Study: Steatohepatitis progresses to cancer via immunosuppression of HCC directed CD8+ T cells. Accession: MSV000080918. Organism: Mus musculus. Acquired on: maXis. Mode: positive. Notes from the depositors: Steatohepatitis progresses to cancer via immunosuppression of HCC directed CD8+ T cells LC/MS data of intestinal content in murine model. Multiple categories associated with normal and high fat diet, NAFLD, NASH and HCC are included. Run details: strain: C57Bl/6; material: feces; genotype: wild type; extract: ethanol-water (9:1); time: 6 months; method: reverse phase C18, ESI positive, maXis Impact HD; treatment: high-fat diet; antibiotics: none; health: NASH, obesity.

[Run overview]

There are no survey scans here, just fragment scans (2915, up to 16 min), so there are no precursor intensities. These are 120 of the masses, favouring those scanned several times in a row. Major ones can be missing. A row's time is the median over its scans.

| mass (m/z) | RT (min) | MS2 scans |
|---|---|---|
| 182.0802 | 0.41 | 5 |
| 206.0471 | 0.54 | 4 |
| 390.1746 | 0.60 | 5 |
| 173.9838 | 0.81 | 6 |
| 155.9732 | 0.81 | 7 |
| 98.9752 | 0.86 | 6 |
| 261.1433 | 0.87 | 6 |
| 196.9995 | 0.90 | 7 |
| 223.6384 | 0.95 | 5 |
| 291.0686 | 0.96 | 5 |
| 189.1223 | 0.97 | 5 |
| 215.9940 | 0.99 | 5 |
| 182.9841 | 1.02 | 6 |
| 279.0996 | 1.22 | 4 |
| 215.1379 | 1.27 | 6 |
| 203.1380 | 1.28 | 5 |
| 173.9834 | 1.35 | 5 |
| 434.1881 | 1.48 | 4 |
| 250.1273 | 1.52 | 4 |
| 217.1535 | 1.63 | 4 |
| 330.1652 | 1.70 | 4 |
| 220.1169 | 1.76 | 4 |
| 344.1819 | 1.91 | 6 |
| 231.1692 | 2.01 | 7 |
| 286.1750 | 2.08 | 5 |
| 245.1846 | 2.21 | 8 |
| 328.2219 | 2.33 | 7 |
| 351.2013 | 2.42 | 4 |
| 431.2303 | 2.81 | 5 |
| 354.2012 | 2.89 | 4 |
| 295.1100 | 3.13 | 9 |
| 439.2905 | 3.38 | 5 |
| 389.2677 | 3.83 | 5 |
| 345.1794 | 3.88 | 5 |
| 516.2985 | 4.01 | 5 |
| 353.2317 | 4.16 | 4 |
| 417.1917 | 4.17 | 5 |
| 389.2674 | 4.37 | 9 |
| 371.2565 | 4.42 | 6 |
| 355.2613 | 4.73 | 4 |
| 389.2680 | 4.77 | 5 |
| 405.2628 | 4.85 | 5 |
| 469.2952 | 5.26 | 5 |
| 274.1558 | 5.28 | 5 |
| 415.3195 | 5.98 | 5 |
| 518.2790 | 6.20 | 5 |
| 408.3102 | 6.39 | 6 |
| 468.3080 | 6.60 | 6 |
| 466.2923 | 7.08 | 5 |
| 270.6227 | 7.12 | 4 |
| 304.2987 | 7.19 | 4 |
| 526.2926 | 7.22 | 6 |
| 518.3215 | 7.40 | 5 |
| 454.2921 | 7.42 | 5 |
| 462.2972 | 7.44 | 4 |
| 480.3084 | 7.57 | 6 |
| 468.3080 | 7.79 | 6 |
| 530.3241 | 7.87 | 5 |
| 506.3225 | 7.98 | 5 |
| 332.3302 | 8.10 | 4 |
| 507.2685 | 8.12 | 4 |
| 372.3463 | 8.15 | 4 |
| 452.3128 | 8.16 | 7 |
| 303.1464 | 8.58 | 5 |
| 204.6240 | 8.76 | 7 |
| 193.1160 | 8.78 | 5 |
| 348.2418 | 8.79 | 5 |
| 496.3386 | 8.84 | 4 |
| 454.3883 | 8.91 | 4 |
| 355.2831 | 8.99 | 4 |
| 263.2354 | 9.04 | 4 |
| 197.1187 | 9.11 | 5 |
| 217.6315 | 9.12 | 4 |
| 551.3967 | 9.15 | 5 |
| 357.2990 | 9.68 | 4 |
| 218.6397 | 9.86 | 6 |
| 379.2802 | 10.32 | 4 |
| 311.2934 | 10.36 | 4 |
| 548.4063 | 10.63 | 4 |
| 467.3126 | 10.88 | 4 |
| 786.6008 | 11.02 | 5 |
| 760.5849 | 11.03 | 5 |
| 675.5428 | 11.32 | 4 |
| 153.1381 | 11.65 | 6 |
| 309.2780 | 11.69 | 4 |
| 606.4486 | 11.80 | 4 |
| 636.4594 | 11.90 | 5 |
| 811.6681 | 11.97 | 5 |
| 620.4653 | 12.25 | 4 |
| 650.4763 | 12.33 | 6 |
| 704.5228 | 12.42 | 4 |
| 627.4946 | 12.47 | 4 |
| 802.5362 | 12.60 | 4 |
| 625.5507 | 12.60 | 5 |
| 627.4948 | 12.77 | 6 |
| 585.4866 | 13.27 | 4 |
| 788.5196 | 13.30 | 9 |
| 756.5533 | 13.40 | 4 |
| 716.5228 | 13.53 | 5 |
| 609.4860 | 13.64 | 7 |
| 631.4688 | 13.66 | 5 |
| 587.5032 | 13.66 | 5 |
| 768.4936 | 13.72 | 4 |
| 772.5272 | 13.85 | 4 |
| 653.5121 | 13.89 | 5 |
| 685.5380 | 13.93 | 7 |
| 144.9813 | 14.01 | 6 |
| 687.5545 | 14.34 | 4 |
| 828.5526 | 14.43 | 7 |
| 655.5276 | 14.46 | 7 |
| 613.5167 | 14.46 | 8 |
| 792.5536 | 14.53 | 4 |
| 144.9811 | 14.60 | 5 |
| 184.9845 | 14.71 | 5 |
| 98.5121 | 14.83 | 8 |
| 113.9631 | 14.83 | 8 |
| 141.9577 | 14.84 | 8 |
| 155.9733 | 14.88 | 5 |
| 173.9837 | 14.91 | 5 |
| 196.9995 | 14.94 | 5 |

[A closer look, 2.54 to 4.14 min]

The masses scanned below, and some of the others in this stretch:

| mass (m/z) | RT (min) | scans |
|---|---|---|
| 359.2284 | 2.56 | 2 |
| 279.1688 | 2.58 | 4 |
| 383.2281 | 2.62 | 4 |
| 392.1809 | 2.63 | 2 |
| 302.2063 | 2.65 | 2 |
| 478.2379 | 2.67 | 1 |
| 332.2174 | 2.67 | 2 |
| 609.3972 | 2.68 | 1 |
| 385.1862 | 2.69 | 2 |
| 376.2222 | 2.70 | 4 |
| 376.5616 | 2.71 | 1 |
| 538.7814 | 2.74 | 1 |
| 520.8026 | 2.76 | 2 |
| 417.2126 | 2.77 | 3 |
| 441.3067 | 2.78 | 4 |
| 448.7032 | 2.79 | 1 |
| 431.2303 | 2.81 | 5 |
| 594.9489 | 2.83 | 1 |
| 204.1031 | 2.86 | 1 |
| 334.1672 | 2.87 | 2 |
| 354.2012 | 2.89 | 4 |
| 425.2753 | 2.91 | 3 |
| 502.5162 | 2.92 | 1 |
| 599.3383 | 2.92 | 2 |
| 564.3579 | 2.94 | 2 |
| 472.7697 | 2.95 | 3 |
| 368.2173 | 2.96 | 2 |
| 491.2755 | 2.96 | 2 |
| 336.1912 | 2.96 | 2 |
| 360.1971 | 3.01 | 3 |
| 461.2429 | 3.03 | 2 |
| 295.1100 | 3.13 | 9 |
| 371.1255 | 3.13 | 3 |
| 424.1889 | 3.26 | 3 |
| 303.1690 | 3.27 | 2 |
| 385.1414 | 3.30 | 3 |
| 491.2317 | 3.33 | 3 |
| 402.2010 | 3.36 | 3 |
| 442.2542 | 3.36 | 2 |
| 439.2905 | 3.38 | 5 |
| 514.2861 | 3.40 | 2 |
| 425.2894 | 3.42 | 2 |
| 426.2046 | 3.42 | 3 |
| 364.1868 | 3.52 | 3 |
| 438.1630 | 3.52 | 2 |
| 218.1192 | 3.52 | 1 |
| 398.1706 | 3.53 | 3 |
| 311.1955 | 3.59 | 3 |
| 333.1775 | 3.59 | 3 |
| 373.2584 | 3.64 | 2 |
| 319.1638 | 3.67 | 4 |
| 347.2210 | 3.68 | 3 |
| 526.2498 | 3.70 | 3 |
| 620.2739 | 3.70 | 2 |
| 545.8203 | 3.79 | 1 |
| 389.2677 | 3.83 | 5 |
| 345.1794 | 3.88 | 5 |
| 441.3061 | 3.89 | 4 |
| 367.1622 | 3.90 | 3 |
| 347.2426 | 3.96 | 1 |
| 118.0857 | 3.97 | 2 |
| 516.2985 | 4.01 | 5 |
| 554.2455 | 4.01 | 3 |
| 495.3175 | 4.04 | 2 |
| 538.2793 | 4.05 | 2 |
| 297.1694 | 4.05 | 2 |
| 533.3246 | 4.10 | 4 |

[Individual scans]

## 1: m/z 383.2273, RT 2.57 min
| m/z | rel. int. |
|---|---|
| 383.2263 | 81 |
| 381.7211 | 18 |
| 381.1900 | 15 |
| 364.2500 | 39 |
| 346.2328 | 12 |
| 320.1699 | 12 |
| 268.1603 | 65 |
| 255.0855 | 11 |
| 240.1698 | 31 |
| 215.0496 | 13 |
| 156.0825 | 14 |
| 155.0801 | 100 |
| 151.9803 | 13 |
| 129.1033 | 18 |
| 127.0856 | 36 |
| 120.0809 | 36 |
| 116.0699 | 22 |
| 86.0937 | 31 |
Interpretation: Likely formula C18H30N4O5 ([M+H]+, ion C18H31N4O5+). This scan alone may not settle the call.
Peak formulas, by exact mass:
  m/z 116.0699 C5H10NO2+
  m/z 120.0809 C8H10N+
  m/z 127.0856 C6H11N2O+
  m/z 129.1033 C6H13N2O+
  m/z 155.0801 C7H11N2O2+
  m/z 240.1698 C12H22N3O2+
  m/z 383.2263 C18H31N4O5+ precursor
Possible structures for C18H30N4O5 [M+H]+ (probability):
  CCC(C)C(NC(=O)C1CCCN1C(=O)CN)C(=O)N1CCCC1C(=O)O (14%)
  CC(C)CC(NC(=O)C1CCCN1C(=O)CN)C(=O)N1CCCC1C(=O)O (in silico) (3%)
  not listed (83%)

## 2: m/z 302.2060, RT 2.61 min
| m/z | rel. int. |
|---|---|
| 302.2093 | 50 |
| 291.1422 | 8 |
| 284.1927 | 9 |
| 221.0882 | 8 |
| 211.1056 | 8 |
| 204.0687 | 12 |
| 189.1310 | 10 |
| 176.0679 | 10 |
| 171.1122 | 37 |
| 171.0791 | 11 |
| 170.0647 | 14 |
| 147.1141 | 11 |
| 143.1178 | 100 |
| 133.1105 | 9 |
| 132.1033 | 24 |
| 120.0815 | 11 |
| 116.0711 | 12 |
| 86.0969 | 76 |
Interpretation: Best ion formula, uncertain: C14H28N3O4+.
Peak formulas, by exact mass:
  m/z 86.0969 C5H12N+
  m/z 116.0711 C5H10NO2+
  m/z 120.0815 C8H10N+
  m/z 143.1178 C7H15N2O+
  m/z 171.1122 C8H15N2O2+
  m/z 302.2093 C14H28N3O4+ precursor
Possible structures for C14H27N3O4 [M+H]+ (probability):
  Gly-Leu-Ile, CCC(C)C(NC(=O)C(CC(C)C)NC(=O)CN)C(=O)O (14%)
  Gly-Leu-Leu, CC(C)CC(NC(=O)C(CC(C)C)NC(=O)CN)C(=O)O (8%)
  Gly-Ile-Leu, CCC(C)C(NC(=O)CN)C(=O)NC(CC(C)C)C(=O)O (8%)
  Gly-Ile-Ile, CCC(C)C(NC(=O)C(NC(=O)CN)C(C)CC)C(=O)O (6%)
  not listed (64%)

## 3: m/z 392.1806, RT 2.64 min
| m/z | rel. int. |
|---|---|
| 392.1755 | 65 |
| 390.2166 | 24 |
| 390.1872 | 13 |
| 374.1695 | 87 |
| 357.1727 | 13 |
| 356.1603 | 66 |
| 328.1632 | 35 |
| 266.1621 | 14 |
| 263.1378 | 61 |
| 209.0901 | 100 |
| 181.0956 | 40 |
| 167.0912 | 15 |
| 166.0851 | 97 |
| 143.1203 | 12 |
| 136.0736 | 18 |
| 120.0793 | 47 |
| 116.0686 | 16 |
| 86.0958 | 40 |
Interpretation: Candidate ion formulas, none certain: C19H26N3O6+, score 0.71. The first would be C19H25N3O6 as [M+H]+. Assuming C19H26N3O6+: fragments: 374.1695 C19H24N3O5+, 356.1603 C19H22N3O4+, 328.1632 C18H22N3O3+, 263.1378 C14H19N2O3+, 209.0901 C10H13N2O3+, 181.0956 C9H13N2O2+, 166.0851 C9H12NO2+, 120.0793 C8H10N+, 86.0958 C5H12N+. Losses from the precursor: H2O to 374.1695, 2 H2O to 356.1603, CH2O2 + H2O to 328.1632, C5H7NO3 to 263.1378.

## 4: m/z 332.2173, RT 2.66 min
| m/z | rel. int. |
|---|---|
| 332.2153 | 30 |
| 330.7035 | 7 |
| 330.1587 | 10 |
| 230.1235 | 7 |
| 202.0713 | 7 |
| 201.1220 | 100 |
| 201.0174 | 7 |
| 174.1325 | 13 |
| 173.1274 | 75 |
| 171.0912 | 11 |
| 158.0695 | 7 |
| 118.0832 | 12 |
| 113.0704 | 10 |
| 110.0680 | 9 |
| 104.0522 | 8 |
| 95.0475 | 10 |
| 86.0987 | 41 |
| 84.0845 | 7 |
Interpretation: Likely formula C15H29N3O5 ([M+H]+, ion C15H30N3O5+). This scan alone may not settle the call.
Peak formulas, by exact mass:
  m/z 113.0704 C5H9N2O+
  m/z 158.0695 C9H8N3+
  m/z 171.0912 C11H11N2+
  m/z 173.1274 C8H17N2O2+
  m/z 201.1220 C9H17N2O3+
  m/z 202.0713 C8H12NO5+
  m/z 332.2153 C15H30N3O5+ precursor

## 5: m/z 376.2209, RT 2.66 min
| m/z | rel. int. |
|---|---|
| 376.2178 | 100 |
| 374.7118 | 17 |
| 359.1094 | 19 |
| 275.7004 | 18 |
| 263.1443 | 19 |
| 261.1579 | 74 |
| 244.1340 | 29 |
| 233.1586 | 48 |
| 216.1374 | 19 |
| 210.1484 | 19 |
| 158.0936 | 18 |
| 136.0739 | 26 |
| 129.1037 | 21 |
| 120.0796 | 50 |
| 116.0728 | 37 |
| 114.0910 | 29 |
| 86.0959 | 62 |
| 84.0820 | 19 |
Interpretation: Likely formula C20H29N3O4 ([M+H]+, ion C20H30N3O4+).
Peak formulas, by exact mass:
  m/z 84.0820 C5H10N+
  m/z 86.0959 C5H12N+
  m/z 114.0910 C6H12NO+
  m/z 120.0796 C8H10N+
  m/z 136.0739 C8H10NO+
  m/z 210.1484 C12H20NO2+
  m/z 216.1374 C14H18NO+
  m/z 244.1340 C15H18NO2+
  m/z 261.1579 C15H21N2O2+
  m/z 263.1443 C19H19O+
  m/z 376.2178 C20H30N3O4+ precursor
Possible structures for C20H29N3O4 [M+H]+ (probability):
  Leu-Phe-Pro, CC(C)CC(N)C(=O)NC(Cc1ccccc1)C(=O)N1CCCC1C(=O)O (21%)
  Ile-Phe-Pro, CCC(C)C(N)C(=O)NC(Cc1ccccc1)C(=O)N1CCCC1C(=O)O (20%)
  Phe-Ile-Pro, CCC(C)C(NC(=O)C(N)Cc1ccccc1)C(=O)N1CCCC1C(=O)O (9%)
  Phe-Leu-Pro, CC(C)CC(NC(=O)C(N)Cc1ccccc1)C(=O)N1CCCC1C(=O)O (9%)
  CNC(C(=O)NC(Cc1ccccc1)C(=O)N1CCCC1C(=O)O)C(C)C (in silico) (3%)
  not listed (38%)

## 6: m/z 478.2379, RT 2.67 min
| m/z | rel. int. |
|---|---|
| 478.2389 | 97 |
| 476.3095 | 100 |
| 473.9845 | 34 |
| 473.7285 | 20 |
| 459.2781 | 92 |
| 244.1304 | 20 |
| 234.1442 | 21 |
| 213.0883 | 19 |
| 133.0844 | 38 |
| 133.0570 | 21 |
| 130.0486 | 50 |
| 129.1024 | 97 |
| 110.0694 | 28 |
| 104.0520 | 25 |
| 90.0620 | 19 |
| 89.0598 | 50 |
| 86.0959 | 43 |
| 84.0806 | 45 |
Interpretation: Best ion formula, uncertain: C25H36NO8+. This scan alone may not settle the call.

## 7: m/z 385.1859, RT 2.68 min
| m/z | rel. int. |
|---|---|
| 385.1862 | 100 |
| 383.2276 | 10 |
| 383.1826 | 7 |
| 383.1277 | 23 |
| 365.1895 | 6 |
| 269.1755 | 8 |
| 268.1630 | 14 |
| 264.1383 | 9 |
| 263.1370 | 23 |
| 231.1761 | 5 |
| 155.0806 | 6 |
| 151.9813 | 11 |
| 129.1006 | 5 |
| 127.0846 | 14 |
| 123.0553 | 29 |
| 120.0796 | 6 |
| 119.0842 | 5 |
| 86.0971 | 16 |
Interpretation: Fragments with one fitting formula: 86.0971 C5H12N+.

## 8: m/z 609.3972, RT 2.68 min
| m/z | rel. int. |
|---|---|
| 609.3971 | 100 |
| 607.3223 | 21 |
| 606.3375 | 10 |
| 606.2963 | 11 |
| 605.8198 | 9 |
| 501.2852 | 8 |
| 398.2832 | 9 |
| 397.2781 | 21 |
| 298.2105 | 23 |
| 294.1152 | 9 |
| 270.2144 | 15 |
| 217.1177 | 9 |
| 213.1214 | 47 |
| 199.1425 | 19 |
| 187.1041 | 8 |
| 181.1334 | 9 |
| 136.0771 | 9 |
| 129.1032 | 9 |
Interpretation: Likely formula C30H52N6O7 ([M+H]+, ion C30H53N6O7+). This scan alone may not settle the call.
Peak formulas, by exact mass:
  m/z 129.1032 C6H13N2O+
  m/z 181.1334 C10H17N2O+
  m/z 199.1425 C10H19N2O2+
  m/z 213.1214 C10H17N2O3+
  m/z 298.2105 C15H28N3O3+
  m/z 609.3971 C30H53N6O7+ precursor

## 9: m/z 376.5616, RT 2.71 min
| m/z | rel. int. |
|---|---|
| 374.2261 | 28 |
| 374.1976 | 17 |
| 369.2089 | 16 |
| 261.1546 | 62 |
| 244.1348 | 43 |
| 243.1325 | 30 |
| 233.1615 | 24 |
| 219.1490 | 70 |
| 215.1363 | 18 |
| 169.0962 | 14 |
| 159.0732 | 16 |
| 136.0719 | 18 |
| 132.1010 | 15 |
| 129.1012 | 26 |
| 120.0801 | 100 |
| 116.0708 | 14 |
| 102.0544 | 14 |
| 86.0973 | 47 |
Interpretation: Fragments with one fitting formula: 116.0708 C5H10NO2+, 102.0544 C4H8NO2+, 86.0973 C5H12N+.

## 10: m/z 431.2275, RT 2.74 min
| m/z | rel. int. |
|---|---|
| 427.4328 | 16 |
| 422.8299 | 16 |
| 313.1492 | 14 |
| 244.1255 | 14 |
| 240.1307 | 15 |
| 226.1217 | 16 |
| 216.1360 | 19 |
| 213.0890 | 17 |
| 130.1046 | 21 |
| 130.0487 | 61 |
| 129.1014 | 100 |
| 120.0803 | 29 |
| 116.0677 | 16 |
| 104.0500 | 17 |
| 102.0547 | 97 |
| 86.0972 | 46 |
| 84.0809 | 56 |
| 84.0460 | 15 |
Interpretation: Best ion formula, uncertain: C22H31N4O5+. This scan alone may not settle the call.
Peak formulas, by exact mass:
  m/z 84.0809 C5H10N+
  m/z 86.0972 C5H12N+
  m/z 102.0547 C4H8NO2+
  m/z 104.0500 C7H6N+
  m/z 120.0803 C8H10N+
  m/z 129.1014 C6H13N2O+
  m/z 130.0487 C5H8NO3+
  m/z 226.1217 C15H16NO+
  m/z 313.1492 C13H21N4O5+

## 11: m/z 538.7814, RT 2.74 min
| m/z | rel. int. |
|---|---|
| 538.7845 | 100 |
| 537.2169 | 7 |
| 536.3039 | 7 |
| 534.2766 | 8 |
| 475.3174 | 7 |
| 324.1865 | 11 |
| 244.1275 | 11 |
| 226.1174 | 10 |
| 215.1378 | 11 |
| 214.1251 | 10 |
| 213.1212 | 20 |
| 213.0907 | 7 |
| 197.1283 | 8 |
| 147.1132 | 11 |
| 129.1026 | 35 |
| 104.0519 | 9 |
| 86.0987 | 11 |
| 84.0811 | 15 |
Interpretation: Fragments with one fitting formula: 84.0811 C5H10N+.

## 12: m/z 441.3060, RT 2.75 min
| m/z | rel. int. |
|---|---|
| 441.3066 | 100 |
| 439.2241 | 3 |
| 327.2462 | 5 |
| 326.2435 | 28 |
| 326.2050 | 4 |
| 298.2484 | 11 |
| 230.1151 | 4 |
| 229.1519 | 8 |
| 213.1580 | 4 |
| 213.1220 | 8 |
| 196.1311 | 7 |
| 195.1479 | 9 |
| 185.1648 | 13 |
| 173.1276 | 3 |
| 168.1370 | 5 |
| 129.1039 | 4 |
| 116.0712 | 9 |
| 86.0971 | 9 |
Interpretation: Best ion formula, uncertain: C22H41N4O5+.
Peak formulas, by exact mass:
  m/z 86.0971 C5H12N+
  m/z 116.0712 C5H10NO2+
  m/z 168.1370 C10H18NO+
  m/z 173.1276 C8H17N2O2+
  m/z 185.1648 C10H21N2O+
  m/z 195.1479 C11H19N2O+
  m/z 213.1220 C10H17N2O3+
  m/z 213.1580 C11H21N2O2+
  m/z 229.1519 C11H21N2O3+
  m/z 298.2484 C16H32N3O2+
  m/z 326.2050 C16H28N3O4+
  m/z 326.2435 C17H32N3O3+
  m/z 441.3066 C22H41N4O5+ precursor

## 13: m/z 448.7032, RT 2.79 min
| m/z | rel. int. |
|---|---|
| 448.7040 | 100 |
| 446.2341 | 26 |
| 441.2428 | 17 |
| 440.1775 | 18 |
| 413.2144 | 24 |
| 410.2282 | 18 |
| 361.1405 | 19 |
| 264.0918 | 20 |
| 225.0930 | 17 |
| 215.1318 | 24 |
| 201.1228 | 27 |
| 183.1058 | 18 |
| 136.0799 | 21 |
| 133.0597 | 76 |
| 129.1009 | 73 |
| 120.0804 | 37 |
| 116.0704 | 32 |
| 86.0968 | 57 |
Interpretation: Fragments with one fitting formula: 120.0804 C8H10N+, 116.0704 C5H10NO2+, 86.0968 C5H12N+.

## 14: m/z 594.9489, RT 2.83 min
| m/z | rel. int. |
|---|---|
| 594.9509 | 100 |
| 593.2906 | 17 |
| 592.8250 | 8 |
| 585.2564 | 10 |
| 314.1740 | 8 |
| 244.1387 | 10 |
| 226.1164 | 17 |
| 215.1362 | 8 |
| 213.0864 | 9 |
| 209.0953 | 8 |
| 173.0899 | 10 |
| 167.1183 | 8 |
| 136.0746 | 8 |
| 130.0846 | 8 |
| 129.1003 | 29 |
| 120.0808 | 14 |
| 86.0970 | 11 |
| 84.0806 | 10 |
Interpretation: Fragments with one fitting formula: 120.0808 C8H10N+, 86.0970 C5H12N+, 84.0806 C5H10N+.

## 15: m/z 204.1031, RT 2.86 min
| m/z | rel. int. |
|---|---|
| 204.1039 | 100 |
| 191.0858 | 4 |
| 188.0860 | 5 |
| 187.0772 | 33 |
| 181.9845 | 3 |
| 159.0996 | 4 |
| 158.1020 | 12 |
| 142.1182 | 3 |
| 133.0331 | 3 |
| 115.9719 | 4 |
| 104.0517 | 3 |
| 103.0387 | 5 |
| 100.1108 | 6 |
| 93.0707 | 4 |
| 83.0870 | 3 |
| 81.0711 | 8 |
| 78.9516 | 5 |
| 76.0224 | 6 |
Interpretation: Likely formula C9H17NO2S ([M+H]+, ion C9H18NO2S+). This scan alone may not settle the call.
Peak formulas, by exact mass:
  m/z 76.0224 C2H6NS+
  m/z 81.0711 C6H9+
  m/z 93.0707 C7H9+
  m/z 100.1108 C6H14N+
  m/z 104.0517 C4H10NS+
  m/z 187.0772 C9H15O2S+ (NH3 lost)
  m/z 204.1039 C9H18NO2S+ precursor
Possible structures for C9H17NO2S [M+H]+ (probability):
  2-pentyl-1,3-thiazolidine-4-carboxylic acid, CCCCCC1NC(C(=O)O)CS1 (20%)
  2-pentan-2-yl-1,3-thiazolidine-4-carboxylic acid, CCCC(C)C1NC(C(=O)O)CS1 (8%)
  CC(C)CCC1NC(C(=O)O)CS1 (in silico) (5%)
  not listed (67%)

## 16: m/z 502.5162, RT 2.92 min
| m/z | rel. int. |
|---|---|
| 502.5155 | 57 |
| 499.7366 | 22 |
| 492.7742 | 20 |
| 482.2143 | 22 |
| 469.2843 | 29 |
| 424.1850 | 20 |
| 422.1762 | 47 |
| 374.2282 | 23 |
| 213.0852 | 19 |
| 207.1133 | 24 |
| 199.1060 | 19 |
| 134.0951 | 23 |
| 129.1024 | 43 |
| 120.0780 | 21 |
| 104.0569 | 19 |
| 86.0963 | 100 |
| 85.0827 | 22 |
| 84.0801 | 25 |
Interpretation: Fragments with one fitting formula: 86.0963 C5H12N+, 84.0801 C5H10N+.

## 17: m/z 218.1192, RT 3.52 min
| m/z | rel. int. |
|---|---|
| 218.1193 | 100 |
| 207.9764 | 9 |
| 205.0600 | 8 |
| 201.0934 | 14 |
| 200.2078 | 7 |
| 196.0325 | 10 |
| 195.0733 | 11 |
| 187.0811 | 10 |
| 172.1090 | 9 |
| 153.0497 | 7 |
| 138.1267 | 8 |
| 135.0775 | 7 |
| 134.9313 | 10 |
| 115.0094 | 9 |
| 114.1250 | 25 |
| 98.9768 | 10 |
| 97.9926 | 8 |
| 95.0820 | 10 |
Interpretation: Losses from the precursor: NH3 to 201.0934.

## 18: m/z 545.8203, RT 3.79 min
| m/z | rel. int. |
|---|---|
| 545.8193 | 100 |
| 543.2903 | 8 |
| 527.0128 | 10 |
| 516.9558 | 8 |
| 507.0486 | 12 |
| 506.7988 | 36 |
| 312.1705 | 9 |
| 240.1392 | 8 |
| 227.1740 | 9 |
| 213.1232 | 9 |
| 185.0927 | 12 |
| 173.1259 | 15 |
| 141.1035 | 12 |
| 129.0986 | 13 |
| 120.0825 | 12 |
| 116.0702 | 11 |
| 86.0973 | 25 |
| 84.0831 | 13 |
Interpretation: Fragments with one fitting formula: 116.0702 C5H10NO2+, 86.0973 C5H12N+.

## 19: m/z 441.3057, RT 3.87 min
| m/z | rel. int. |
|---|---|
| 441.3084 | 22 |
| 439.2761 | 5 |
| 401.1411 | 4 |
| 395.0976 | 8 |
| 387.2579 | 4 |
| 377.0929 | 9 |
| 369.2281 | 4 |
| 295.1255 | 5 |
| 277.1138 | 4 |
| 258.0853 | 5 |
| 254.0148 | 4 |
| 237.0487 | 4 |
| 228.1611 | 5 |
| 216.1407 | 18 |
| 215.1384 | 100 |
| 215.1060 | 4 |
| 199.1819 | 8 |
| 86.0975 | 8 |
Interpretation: Likely formula C22H40N4O5 ([M+H]+, ion C22H41N4O5+). This scan alone may not settle the call.
Peak formulas, by exact mass:
  m/z 86.0975 C5H12N+
  m/z 215.1060 C14H15O2+
  m/z 215.1384 C10H19N2O3+
  m/z 387.2579 C18H35N4O5+ (C4H6 lost)
  m/z 441.3084 C22H41N4O5+ precursor
Possible structures for C22H40N4O5 [M+H]+ (probability):
  CCC(C)C(NC(=O)C(N)CC(C)C)C(=O)N1CCCC1C(=O)NC(C(=O)O)C(C)C (in silico) (4%)
  CC(C)CC(N)C(=O)NC(CC(C)C)C(=O)N1CCCC1C(=O)NC(C(=O)O)C(C)C (in silico) (4%)
  CCC(C)C(N)C(=O)NC(C(=O)N1CCCC1C(=O)NC(C(=O)O)C(C)C)C(C)CC (in silico) (3%)
  not listed (89%)

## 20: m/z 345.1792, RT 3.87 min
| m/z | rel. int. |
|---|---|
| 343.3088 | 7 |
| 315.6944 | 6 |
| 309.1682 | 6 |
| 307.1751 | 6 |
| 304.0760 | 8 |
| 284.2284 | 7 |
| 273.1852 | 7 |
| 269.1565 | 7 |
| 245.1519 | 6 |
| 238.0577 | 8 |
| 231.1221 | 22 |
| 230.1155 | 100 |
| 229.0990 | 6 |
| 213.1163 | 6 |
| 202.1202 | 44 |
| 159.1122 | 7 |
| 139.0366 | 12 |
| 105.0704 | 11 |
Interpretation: Best ion formula, uncertain: C19H25N2O4+.
Peak formulas, by exact mass:
  m/z 105.0704 C8H9+
  m/z 159.1122 C7H15N2O2+
  m/z 202.1202 C13H16NO+
  m/z 229.0990 C18H13+
  m/z 230.1155 C14H16NO2+
  m/z 245.1519 C16H21O2+
  m/z 273.1852 C18H25O2+ (CN2O2 lost)

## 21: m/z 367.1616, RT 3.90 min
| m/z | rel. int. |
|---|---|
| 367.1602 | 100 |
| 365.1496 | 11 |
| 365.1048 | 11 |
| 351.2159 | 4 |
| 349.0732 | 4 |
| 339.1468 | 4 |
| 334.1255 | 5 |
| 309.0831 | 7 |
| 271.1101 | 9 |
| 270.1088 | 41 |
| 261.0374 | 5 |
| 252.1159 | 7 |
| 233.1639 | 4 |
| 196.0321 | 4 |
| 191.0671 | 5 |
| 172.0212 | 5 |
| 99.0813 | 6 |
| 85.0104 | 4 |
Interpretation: Best ion formula, uncertain: C19H24N2NaO4+. This scan alone may not settle the call.
Peak formulas, by exact mass:
  m/z 99.0813 C6H11O+
  m/z 191.0671 C9H12NaO3+
  m/z 233.1639 C14H21N2O+
  m/z 270.1088 C14H17NNaO3+ (C5H7NO lost)
  m/z 309.0831 C15H14N2NaO4+ (C4H10 lost)
  m/z 367.1602 C19H24N2NaO4+ precursor

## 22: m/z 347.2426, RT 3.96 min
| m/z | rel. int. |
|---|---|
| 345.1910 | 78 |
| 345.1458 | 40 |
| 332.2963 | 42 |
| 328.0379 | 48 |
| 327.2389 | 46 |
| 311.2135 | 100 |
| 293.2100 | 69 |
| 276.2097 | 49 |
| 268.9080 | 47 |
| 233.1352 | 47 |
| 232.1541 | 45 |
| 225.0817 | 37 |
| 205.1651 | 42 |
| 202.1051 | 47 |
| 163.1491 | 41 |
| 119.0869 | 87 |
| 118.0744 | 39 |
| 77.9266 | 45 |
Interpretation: Best ion formula, uncertain: C18H35O6+. This spectrum alone may not be enough to confirm it.

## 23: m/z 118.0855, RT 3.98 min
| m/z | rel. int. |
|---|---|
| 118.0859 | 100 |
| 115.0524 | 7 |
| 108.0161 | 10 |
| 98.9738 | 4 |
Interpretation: Best ion formula, uncertain: C5H12NO2+.

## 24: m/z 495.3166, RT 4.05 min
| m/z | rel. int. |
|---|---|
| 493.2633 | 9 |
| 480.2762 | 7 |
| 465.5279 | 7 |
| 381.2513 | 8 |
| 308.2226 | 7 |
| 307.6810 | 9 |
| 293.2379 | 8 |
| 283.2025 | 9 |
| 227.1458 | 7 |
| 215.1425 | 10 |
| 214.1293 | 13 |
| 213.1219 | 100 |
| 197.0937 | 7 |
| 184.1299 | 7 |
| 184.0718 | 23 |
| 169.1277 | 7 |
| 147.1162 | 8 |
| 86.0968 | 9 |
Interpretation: Fragments with one fitting formula: 147.1162 C11H15+, 86.0968 C5H12N+.

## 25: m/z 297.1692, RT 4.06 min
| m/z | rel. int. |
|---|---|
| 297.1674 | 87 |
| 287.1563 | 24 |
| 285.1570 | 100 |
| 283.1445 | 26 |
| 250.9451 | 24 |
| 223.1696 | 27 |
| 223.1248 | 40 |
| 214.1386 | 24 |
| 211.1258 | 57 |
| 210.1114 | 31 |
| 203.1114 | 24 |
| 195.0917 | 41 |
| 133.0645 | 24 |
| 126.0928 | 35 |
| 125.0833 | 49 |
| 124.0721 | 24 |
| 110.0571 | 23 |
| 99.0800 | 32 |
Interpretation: Losses from the precursor: C2H2O3 to 223.1696.

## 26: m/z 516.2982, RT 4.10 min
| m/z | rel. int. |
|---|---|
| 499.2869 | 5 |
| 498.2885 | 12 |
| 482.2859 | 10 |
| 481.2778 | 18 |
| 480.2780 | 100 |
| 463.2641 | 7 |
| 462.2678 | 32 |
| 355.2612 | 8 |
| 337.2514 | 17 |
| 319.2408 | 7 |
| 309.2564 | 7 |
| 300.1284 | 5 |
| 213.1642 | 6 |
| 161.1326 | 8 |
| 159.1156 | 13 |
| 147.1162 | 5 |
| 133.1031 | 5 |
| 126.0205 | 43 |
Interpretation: [M+H]+ of C26H45NO7S. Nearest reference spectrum taurohyocholic acid, CC(CCC(=O)NCCS(=O)(=O)O)C1CCC2C3C(O)C(O)C4CC(O)CCC4(C)C3CCC12C; the fit is partial, so an isomer is as likely. The isomer Taurocholic acid (CC(CCC(=O)NCCS(=O)(=O)O)C1CCC2C3C(O)CC4CC(O)CCC4(C)C3CC(O)C12C) fits about as well.
Peak formulas, by exact mass:
  m/z 126.0205 C2H8NO3S+
  m/z 319.2408 C24H31+
  m/z 337.2514 C24H33O+
  m/z 355.2612 C24H35O2+
  m/z 462.2678 C26H40NO4S+ (3 H2O lost)
  m/z 480.2780 C26H42NO5S+ (2 H2O lost)
  m/z 498.2885 C26H44NO6S+ (H2O lost)

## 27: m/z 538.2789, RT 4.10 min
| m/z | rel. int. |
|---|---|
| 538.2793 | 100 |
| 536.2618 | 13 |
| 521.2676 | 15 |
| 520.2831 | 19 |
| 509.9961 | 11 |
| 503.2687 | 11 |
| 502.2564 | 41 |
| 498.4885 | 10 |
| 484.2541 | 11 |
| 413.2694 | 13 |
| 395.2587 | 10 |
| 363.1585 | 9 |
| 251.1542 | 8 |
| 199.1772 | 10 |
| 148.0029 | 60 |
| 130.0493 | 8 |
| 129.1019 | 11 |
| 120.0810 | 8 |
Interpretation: Comes out with scan 26, and together they fit one molecule, C26H45NO7S, as [M+H]+ there and [M+Na]+ here. The ion is then C26H45NNaO7S+.
Peak formulas, by exact mass:
  m/z 120.0810 C8H10N+
  m/z 130.0493 C5H8NO3+
  m/z 363.1585 C18H28NaO4S+
  m/z 538.2793 C26H45NNaO7S+ precursor

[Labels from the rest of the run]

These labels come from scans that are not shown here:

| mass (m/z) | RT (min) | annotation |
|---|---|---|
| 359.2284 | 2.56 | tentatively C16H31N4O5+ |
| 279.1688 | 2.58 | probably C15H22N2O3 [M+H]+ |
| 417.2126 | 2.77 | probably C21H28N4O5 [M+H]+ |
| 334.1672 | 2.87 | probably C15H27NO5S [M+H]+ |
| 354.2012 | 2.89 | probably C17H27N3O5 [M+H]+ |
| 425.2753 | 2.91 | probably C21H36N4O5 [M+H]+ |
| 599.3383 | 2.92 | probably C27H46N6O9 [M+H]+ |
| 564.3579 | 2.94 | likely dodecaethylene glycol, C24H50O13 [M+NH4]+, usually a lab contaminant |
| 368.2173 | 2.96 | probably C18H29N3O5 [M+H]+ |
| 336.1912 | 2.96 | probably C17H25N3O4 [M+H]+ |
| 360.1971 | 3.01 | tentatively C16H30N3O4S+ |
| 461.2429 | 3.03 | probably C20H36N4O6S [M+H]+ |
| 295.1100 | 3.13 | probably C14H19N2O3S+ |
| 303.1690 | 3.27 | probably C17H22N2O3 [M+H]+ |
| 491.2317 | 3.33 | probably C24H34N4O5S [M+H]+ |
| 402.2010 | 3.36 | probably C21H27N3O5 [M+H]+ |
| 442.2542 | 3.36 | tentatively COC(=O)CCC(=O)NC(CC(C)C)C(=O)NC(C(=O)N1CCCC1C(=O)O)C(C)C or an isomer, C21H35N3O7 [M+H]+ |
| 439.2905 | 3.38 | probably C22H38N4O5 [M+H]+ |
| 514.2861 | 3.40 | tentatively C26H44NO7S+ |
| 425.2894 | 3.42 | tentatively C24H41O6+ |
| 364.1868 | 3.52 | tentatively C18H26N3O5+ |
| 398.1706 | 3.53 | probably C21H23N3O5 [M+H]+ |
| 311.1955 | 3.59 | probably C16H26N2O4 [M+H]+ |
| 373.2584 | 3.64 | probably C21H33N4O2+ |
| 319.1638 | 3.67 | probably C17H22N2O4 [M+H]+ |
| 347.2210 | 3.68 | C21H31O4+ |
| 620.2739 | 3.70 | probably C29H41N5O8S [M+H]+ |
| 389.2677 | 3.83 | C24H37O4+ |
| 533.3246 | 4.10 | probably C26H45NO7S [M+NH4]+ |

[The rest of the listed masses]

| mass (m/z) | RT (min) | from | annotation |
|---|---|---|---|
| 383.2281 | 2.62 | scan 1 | probably C18H30N4O5 [M+H]+ |
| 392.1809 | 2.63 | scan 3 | unassigned |
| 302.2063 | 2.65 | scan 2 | tentatively C14H28N3O4+ |
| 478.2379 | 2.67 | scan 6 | tentatively C25H36NO8+ |
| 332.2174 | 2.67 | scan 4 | probably C15H29N3O5 [M+H]+ |
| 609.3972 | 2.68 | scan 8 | probably C30H52N6O7 [M+H]+ |
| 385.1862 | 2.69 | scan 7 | unassigned |
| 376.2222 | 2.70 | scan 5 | probably C20H29N3O4 [M+H]+ |
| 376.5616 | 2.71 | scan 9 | unassigned |
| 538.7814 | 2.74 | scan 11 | unassigned |
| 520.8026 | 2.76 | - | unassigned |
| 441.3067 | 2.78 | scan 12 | tentatively C22H41N4O5+ |
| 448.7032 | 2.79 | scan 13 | unassigned |
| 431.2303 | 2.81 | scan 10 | tentatively C22H31N4O5+ |
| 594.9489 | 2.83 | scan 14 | unassigned |
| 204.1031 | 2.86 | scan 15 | probably C9H17NO2S [M+H]+ |
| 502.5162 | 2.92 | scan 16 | unassigned |
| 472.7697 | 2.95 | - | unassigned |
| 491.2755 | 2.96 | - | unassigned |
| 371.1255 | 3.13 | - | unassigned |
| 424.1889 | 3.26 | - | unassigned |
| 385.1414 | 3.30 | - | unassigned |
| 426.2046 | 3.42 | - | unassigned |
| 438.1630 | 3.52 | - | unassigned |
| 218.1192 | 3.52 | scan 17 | unassigned |
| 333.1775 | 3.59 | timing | probably [M+Na]+ of the molecule that gives 311.1955 (C16H26N2O4) |
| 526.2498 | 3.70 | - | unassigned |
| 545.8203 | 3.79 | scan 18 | unassigned |
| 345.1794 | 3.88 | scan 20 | tentatively C19H25N2O4+ |
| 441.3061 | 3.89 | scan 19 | probably C22H40N4O5 [M+H]+ |
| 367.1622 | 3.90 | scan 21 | tentatively C19H24N2NaO4+ |
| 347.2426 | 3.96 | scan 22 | tentatively C18H35O6+ |
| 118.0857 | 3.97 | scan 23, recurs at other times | tentatively C5H12NO2+ (perhaps background, or a peak's tail) |
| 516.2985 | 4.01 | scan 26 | tentatively taurohyocholic acid or an isomer, C26H45NO7S [M+H]+ |
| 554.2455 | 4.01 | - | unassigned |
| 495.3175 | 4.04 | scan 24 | unassigned |
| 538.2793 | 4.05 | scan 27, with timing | probably [M+Na]+ of the molecule that gives 516.2985 (tentatively taurohyocholic acid or an isomer) |
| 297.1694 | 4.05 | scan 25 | unassigned |

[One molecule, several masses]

- At 3.59 min, 2 masses probably come from one molecule, C16H26N2O4: 311.1955 [M+H]+ and 333.1775 [M+Na]+.
- At 4.01 min, 2 masses probably come from one molecule, tentatively taurohyocholic acid or an isomer (C26H45NO7S): 516.2985 [M+H]+ and 538.2793 [M+Na]+.